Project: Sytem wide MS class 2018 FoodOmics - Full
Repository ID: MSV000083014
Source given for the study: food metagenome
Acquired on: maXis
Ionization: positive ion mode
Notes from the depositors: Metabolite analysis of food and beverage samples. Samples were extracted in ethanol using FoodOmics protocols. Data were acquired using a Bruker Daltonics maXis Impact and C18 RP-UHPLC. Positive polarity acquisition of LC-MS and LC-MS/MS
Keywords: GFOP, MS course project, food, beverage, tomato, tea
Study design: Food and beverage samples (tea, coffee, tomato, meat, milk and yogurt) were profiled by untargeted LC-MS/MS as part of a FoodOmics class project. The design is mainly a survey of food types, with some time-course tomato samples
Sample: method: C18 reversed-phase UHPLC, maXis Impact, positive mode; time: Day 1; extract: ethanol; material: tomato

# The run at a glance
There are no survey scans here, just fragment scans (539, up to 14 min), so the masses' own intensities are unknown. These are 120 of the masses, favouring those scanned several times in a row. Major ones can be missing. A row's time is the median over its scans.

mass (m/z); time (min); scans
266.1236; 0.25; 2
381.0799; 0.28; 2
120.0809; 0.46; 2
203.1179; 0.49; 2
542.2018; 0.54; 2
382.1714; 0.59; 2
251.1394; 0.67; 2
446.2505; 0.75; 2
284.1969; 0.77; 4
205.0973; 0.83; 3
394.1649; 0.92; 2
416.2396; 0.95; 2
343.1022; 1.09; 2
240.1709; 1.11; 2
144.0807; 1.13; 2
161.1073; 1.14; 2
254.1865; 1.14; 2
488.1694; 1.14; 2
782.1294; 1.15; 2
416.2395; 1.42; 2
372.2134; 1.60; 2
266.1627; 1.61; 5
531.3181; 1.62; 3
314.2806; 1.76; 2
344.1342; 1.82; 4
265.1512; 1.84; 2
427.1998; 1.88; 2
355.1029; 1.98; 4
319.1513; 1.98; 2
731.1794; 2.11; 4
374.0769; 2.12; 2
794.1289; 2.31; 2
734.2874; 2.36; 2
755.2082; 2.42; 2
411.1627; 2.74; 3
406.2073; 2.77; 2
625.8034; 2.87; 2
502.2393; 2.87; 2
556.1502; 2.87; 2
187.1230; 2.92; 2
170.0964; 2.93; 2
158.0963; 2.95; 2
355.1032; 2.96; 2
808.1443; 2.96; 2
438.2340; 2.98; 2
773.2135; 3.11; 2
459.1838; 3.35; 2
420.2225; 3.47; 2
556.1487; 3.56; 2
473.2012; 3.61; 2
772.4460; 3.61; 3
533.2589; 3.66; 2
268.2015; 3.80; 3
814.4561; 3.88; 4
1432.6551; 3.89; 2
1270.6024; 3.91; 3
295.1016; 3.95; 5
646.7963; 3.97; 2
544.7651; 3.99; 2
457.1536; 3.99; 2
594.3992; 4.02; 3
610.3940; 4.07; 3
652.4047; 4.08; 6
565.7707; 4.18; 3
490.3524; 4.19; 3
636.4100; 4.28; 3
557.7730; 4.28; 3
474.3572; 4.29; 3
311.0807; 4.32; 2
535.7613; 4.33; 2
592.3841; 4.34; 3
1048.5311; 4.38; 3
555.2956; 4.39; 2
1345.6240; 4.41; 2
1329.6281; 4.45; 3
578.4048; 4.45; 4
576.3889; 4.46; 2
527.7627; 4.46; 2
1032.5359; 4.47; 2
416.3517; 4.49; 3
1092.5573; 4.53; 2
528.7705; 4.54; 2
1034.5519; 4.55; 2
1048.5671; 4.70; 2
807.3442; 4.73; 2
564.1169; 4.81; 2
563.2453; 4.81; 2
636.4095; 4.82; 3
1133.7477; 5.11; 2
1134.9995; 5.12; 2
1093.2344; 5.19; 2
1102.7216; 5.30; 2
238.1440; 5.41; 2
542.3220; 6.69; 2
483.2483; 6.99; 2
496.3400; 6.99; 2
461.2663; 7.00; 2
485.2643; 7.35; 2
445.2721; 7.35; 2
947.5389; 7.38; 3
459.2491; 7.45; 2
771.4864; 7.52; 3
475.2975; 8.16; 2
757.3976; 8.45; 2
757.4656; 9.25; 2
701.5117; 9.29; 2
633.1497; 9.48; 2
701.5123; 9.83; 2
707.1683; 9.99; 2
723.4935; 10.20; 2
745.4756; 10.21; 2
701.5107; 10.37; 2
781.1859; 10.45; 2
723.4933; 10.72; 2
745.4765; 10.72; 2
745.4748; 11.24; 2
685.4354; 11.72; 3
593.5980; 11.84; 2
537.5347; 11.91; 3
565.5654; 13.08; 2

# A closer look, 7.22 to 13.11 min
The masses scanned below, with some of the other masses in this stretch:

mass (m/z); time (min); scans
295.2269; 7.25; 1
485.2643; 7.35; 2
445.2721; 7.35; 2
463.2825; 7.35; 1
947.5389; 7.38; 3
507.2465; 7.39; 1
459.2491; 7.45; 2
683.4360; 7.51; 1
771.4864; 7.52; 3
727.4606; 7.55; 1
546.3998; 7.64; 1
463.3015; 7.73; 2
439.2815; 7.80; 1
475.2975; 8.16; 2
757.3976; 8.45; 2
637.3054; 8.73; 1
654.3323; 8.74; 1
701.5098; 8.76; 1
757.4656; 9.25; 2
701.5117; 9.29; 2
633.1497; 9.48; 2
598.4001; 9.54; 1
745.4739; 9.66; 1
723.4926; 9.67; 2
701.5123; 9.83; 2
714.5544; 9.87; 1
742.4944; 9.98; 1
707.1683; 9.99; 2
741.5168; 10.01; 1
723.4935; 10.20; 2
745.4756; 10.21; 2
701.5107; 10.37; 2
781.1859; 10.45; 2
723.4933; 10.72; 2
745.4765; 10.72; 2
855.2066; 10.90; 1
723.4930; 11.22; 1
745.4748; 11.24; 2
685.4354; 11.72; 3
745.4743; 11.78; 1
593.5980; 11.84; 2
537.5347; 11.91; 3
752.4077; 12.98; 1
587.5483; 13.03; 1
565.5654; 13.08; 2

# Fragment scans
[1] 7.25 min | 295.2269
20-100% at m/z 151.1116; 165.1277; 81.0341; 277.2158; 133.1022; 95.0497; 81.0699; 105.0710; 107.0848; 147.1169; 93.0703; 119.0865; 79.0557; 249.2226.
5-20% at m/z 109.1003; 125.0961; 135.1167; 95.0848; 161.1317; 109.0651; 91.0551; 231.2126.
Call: Probably FA 18:3;O, C18H30O3, as [M+H]+. Confidence 0.70.
Peak assignments: 277.2158 C18H29O2+ loss of H2O | 165.1277 C11H17O+ | 161.1317 C12H17+ | 151.1116 C10H15O+ | 147.1169 C11H15+ | 135.1167 C10H15+ | 125.0961 C8H13O+ | 109.1003 C8H13+ | 109.0651 C7H9O+ | 107.0848 C8H11+ | 95.0848 C7H11+ | 95.0497 C6H7O+ | 93.0703 C7H9+ | 91.0551 C7H7+ | 81.0699 C6H9+ | 81.0341 C5H5O+

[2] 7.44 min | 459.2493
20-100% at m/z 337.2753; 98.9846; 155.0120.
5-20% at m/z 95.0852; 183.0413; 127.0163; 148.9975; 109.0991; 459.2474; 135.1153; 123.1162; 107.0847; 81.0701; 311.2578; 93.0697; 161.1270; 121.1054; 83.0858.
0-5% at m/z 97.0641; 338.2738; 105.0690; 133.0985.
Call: Small ions: 123.1162 C9H15+, 95.0852 C7H11+, 93.0697 C7H9+, 83.0858 C6H11+, 81.0701 C6H9+.

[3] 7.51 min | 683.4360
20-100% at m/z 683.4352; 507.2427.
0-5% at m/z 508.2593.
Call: Tentative composition C35H64NaO11+. This ion alone may not settle the call.

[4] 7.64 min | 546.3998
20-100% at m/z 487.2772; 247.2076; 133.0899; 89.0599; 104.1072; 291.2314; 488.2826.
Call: Tentative composition C29H56NO8+. The call may need more than this one scan.

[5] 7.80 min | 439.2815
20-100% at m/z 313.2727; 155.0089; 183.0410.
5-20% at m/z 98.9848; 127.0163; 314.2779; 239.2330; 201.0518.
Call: Tentatively CCCCCCCCCCCCCCCC(=O)OCC(O)COP(=O)(O)OCC or a related isomer (C21H43O7P, [M+H]+). Confidence 0.69. Likely class: Glycerophospholipids.
Peak assignments: 313.2727 C19H37O3+ | 201.0518 C5H14O6P+ | 183.0410 C5H12O5P+ | 127.0163 C2H8O4P+ | 98.9848 H4O4P+

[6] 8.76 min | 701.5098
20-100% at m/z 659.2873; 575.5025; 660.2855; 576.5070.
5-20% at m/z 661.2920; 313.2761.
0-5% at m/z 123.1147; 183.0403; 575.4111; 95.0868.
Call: Tentative composition C39H74O8P+. A better scan would help confirm this. Much of the strong signal is not assigned to this ion.

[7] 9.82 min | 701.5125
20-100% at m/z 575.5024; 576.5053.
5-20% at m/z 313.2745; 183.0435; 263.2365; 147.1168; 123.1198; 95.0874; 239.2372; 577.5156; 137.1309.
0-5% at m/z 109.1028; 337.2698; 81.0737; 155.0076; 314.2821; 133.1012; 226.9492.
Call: Tentatively 1-palmitoyl-2-linoleoyl-glycero-3-phosphoethanol, CCCCCC=CCC=CCCCCCCCC(=O)OC(COC(=O)CCCCCCCCCCCCCCC)COP(=O)(O)OCC or a related isomer (C39H73O8P, [M+H]+). Confidence 0.55. Likely class: Glycerophospholipids.
Peak assignments: 575.5024 C37H67O4+ | 313.2745 C19H37O3+ | 263.2365 C18H31O+ | 239.2372 C16H31O+ | 183.0435 C12H7O2+ | 147.1168 C11H15+

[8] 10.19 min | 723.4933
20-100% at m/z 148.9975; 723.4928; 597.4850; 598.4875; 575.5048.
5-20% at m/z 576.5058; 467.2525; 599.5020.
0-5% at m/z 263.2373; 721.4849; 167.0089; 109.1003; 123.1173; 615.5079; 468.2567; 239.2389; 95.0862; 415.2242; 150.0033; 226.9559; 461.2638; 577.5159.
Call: Tentatively CCCCCC=CCC=CCCCCCCCC(=O)OCC(COP(=O)(O)OCC)OC(=O)CCCCCCCCCCCCCCC or a related isomer (C39H73O8P, [M+Na]+). Confidence 0.53. Likely class: Glycerophospholipids.
Peak assignments: 723.4928 C39H73NaO8P+ (precursor) | 599.5020 C37H68NaO4+ | 575.5048 C37H67O4+ | 467.2525 C23H41NaO6P+ | 263.2373 C18H31O+ | 148.9975 C2H7NaO4P+ | 123.1173 C9H15+ | 109.1003 C8H13+

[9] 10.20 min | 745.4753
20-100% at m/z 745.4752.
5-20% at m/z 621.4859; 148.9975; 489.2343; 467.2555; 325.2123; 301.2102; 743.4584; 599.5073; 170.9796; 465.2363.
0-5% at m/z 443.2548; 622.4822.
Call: Comes out with scan 8, and together they fit one molecule, C39H73O8P, as [M+Na]+ there and [M+2Na-H]+ here. Without that clue: Tentative composition C41H71NaO8P+. A better scan would help confirm this. Confidence 0.68.
Peak assignments: 745.4752 C41H71NaO8P+ (precursor) | 621.4859 C39H66NaO4+ | 467.2555 C25H40O6P+ | 465.2363 C23H39NaO6P+ | 443.2548 C23H40O6P+ | 148.9975 C2H7NaO4P+
Candidates for C41H71O8P [M+Na]+, with the chance of each: CCC=CCC=CCC=CCCCCCCCC(=O)OC(COC(=O)CCCCCCCC=CCC=CCCCCC)COP(=O)(O)OCC, p=26% | other, p=74%

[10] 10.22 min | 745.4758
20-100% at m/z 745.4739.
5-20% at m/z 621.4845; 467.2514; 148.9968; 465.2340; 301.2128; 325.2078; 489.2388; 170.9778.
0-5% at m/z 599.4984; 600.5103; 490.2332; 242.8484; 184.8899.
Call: Appears at about the same time as scan 8, and the two masses fit one molecule, C39H73O8P, as [M+Na]+ there and [M+2Na-H]+ here. Going by this scan only: Tentative composition C41H71NaO8P+. A better scan would help confirm this. Confidence 0.65.
Peak assignments: 745.4739 C41H71NaO8P+ (precursor) | 621.4845 C39H66NaO4+ | 599.4984 C37H68NaO4+ | 489.2388 C25H39NaO6P+ | 467.2514 C23H41NaO6P+ | 301.2128 C18H30NaO2+ | 148.9968 C2H7NaO4P+
Candidates for C41H71O8P [M+Na]+, with the chance of each: CCC=CCC=CCC=CCCCCCCCC(=O)OC(COC(=O)CCCCCCCC=CCC=CCCCCC)COP(=O)(O)OCC, p=23% | other, p=77%

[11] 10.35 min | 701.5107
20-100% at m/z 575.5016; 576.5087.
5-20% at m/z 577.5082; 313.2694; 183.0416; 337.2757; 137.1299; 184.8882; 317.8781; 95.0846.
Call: Tentatively 1-palmitoyl-2-linoleoyl-glycero-3-phosphoethanol, CCCCCC=CCC=CCCCCCCCC(=O)OC(COC(=O)CCCCCCCCCCCCCCC)COP(=O)(O)OCC or a related isomer (C39H73O8P, [M+H]+). Confidence 0.54.
Peak assignments: 576.5087 C37H68O4+• | 575.5016 C37H67O4+ | 183.0416 C5H12O5P+ | 95.0846 C7H11+

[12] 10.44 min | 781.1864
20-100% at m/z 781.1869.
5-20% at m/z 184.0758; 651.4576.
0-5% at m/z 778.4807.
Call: Reads as siloxane background ion. A better scan would help confirm this. Confidence 0.93.

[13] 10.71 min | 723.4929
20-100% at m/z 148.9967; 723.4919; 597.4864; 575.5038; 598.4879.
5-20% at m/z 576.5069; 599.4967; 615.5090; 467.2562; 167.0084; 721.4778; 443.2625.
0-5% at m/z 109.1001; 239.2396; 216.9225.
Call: Tentatively CCCCCC=CCC=CCCCCCCCC(=O)OCC(COP(=O)(O)OCC)OC(=O)CCCCCCCCCCCCCCC or a related isomer (C39H73O8P, [M+Na]+). Confidence 0.53. Likely class: Glycerophospholipids.
Peak assignments: 723.4919 C39H73NaO8P+ (precursor) | 575.5038 C37H67O4+ | 167.0084 C2H9NaO5P+ | 148.9967 C2H7NaO4P+ | 109.1001 C8H13+

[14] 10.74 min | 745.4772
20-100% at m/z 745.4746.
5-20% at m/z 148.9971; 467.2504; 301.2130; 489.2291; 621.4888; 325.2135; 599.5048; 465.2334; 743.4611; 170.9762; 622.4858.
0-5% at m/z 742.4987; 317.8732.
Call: Appears at about the same time as scan 13, and the two masses fit one molecule, C39H73O8P, as [M+Na]+ there and [M+2Na-H]+ here. Going by this scan only: Ion formula C41H71NaO8P+; adduct and structure open. A better scan would help confirm this.

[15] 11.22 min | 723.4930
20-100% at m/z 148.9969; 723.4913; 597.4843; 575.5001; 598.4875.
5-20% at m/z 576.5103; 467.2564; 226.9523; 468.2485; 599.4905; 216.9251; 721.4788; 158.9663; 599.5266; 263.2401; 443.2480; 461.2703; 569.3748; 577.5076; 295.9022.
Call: Tentatively CCCCCC=CCC=CCCCCCCCC(=O)OCC(COP(=O)(O)OCC)OC(=O)CCCCCCCCCCCCCCC or a related isomer (C39H73O8P, [M+Na]+). Confidence 0.53. Likely class: Glycerophospholipids.
Peak assignments: 723.4913 C39H73NaO8P+ (precursor) | 575.5001 C35H68NaO4+ | 148.9969 C2H7NaO4P+

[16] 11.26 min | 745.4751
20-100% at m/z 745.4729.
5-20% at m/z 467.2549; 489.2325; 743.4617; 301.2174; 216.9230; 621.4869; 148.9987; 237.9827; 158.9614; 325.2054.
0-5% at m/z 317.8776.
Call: Comes out with scan 15, and the two masses fit one molecule, C39H73O8P, as [M+Na]+ there and [M+2Na-H]+ here. Going by this scan only: Tentative composition C41H71NaO8P+. A better scan would help confirm this.

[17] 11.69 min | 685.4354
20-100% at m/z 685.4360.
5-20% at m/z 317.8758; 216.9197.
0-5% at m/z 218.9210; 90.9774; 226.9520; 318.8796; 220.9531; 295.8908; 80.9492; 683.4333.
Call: Ion formula C42H63NaO4P+; adduct and structure open. This ion alone may not settle the call.

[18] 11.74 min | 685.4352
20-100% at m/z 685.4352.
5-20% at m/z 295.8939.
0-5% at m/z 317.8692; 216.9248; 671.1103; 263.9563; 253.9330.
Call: Ion formula C42H63NaO4P+; adduct and structure open. This ion alone may not settle the call.

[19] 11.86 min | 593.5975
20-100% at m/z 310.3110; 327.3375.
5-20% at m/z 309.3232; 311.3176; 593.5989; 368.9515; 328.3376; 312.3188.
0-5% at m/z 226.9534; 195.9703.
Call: [M+H]+ of C38H76N2O2; probably CCCCCCCCCCCCCCCCCC(=O)NCCNC(=O)CCCCCCCCCCCCCCCCC or a near isomer. Confidence 0.75. Likely class: Fatty Acyls.
Peak assignments: 593.5989 C38H77N2O2+ (precursor) | 327.3375 C20H43N2O+ | 310.3110 C20H40NO+

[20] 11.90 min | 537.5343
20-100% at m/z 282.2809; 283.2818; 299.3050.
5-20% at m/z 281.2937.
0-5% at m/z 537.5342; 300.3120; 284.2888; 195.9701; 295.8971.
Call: Ion formula C34H69N2O2+; adduct and structure open. A better scan would help confirm this.

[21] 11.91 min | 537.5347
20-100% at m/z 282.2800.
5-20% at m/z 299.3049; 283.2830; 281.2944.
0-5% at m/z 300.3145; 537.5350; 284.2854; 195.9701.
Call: Tentatively N-[2-(hexadecanoylamino)ethyl]hexadecanamide, CCCCCCCCCCCCCCCC(=O)NCCNC(=O)CCCCCCCCCCCCCCC or a related isomer (C34H68N2O2, [M+H]+). Confidence 0.68.
Peak assignments: 537.5350 C34H69N2O2+ (precursor) | 299.3049 C18H39N2O+ | 282.2800 C18H36NO+ | 281.2944 C18H37N2+

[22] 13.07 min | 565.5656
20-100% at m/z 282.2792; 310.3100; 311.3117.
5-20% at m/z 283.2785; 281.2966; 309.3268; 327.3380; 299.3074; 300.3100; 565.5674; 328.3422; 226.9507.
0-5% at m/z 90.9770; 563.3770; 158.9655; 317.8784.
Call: Tentative composition C36H73N2O2+. The call may need more than this one scan. Confidence 0.83.
Peak assignments: 565.5674 C36H73N2O2+ (precursor) | 327.3380 C20H43N2O+ | 310.3100 C20H40NO+ | 309.3268 C20H41N2+ | 282.2792 C18H36NO+
Candidates for C36H72N2O2 [M+H]+, with the chance of each: N-[2-(hexadecanoylamino)ethyl]octadecanamide, CCCCCCCCCCCCCCCCCC(=O)NCCNC(=O)CCCCCCCCCCCCCCC, p=11% | CCCCCCCCCCCCCCCC(=O)NCCN(CC)C(=O)CCCCCCCCCCCCCCC (in silico), p=5% | other, p=84%

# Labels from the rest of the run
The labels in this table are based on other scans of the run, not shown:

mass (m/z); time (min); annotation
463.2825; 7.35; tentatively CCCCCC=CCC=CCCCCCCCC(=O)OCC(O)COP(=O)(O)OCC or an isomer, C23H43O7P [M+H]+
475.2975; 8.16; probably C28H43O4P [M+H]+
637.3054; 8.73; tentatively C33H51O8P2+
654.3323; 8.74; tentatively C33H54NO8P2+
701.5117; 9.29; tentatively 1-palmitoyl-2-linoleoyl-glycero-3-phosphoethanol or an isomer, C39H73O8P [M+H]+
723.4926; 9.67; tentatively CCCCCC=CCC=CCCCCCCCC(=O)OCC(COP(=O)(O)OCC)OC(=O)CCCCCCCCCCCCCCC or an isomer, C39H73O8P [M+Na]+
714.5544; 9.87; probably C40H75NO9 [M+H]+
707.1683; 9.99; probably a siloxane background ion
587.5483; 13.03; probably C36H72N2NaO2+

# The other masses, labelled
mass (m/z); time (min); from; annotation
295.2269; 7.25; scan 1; likely FA 18:3;O, C18H30O3 [M+H]+
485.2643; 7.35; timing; probably [M+Na]+ of the molecule that gives 463.2825 (tentatively CCCCCC=CCC=CCCCCCCCC(=O)OCC(O)COP(=O)(O)OCC or an isomer)
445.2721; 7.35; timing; probably [M+H-H2O]+ of the molecule that gives 463.2825 (tentatively CCCCCC=CCC=CCCCCCCCC(=O)OCC(O)COP(=O)(O)OCC or an isomer)
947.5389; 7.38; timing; probably [2M+Na]+ of the molecule that gives 463.2825 (tentatively CCCCCC=CCC=CCCCCCCCC(=O)OCC(O)COP(=O)(O)OCC or an isomer)
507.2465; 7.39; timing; probably [M+2Na-H]+ of the molecule that gives 463.2825 (tentatively CCCCCC=CCC=CCCCCCCCC(=O)OCC(O)COP(=O)(O)OCC or an isomer)
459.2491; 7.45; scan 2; not assigned
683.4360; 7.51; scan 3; tentatively C35H64NaO11+
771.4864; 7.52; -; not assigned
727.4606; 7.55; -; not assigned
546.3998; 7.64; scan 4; tentatively C29H56NO8+
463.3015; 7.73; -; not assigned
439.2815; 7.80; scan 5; tentatively CCCCCCCCCCCCCCCC(=O)OCC(O)COP(=O)(O)OCC or an isomer, C21H43O7P [M+H]+
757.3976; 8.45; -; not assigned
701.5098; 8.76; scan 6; tentatively C39H74O8P+ (the spectrum may be mixed)
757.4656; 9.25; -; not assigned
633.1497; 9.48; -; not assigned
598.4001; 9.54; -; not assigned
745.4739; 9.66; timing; probably [M+2Na-H]+ of the molecule that gives 723.4926 (C39H73O8P)
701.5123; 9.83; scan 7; tentatively 1-palmitoyl-2-linoleoyl-glycero-3-phosphoethanol or an isomer, C39H73O8P [M+H]+
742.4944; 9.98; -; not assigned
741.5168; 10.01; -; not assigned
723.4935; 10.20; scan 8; tentatively CCCCCC=CCC=CCCCCCCCC(=O)OCC(COP(=O)(O)OCC)OC(=O)CCCCCCCCCCCCCCC or an isomer, C39H73O8P [M+Na]+
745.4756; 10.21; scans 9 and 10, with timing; tentatively C41H71NaO8P+, though it may just be [M+2Na-H]+ of the molecule that gives 723.4935 (C39H73O8P)
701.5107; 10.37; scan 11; tentatively 1-palmitoyl-2-linoleoyl-glycero-3-phosphoethanol or an isomer, C39H73O8P [M+H]+
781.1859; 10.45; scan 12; probably a siloxane background ion
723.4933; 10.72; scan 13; tentatively CCCCCC=CCC=CCCCCCCCC(=O)OCC(COP(=O)(O)OCC)OC(=O)CCCCCCCCCCCCCCC or an isomer, C39H73O8P [M+Na]+
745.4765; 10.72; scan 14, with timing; probably C41H71NaO8P+, though it may just be [M+2Na-H]+ of the molecule that gives 723.4933 (C39H73O8P)
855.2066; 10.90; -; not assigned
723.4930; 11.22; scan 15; tentatively CCCCCC=CCC=CCCCCCCCC(=O)OCC(COP(=O)(O)OCC)OC(=O)CCCCCCCCCCCCCCC or an isomer, C39H73O8P [M+Na]+
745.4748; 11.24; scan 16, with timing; tentatively C41H71NaO8P+, though it may just be [M+2Na-H]+ of the molecule that gives 723.4930 (C39H73O8P)
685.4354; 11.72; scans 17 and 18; probably C42H63NaO4P+
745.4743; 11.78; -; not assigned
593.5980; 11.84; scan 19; likely CCCCCCCCCCCCCCCCCC(=O)NCCNC(=O)CCCCCCCCCCCCCCCCC or an isomer, C38H76N2O2 [M+H]+, usually a lab contaminant
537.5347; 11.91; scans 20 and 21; tentatively N-[2-(hexadecanoylamino)ethyl]hexadecanamide or an isomer, C34H68N2O2 [M+H]+, usually a lab contaminant
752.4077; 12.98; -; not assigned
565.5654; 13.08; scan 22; tentatively C36H73N2O2+

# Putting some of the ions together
- At 7.35 min, 5 masses probably come from one molecule, tentatively CCCCCC=CCC=CCCCCCCCC(=O)OCC(O)COP(=O)(O)OCC or an isomer (C23H43O7P): 463.2825 [M+H]+, 485.2643 [M+Na]+, 445.2721 [M+H-H2O]+, 507.2465 [M+2Na-H]+ and 947.5389 [2M+Na]+.
- At 9.67 min, 2 masses probably come from one molecule, tentatively CCCCCC=CCC=CCCCCCCCC(=O)OCC(COP(=O)(O)OCC)OC(=O)CCCCCCCCCCCCCCC or an isomer (C39H73O8P): 723.4926 [M+Na]+ and 745.4739 [M+2Na-H]+.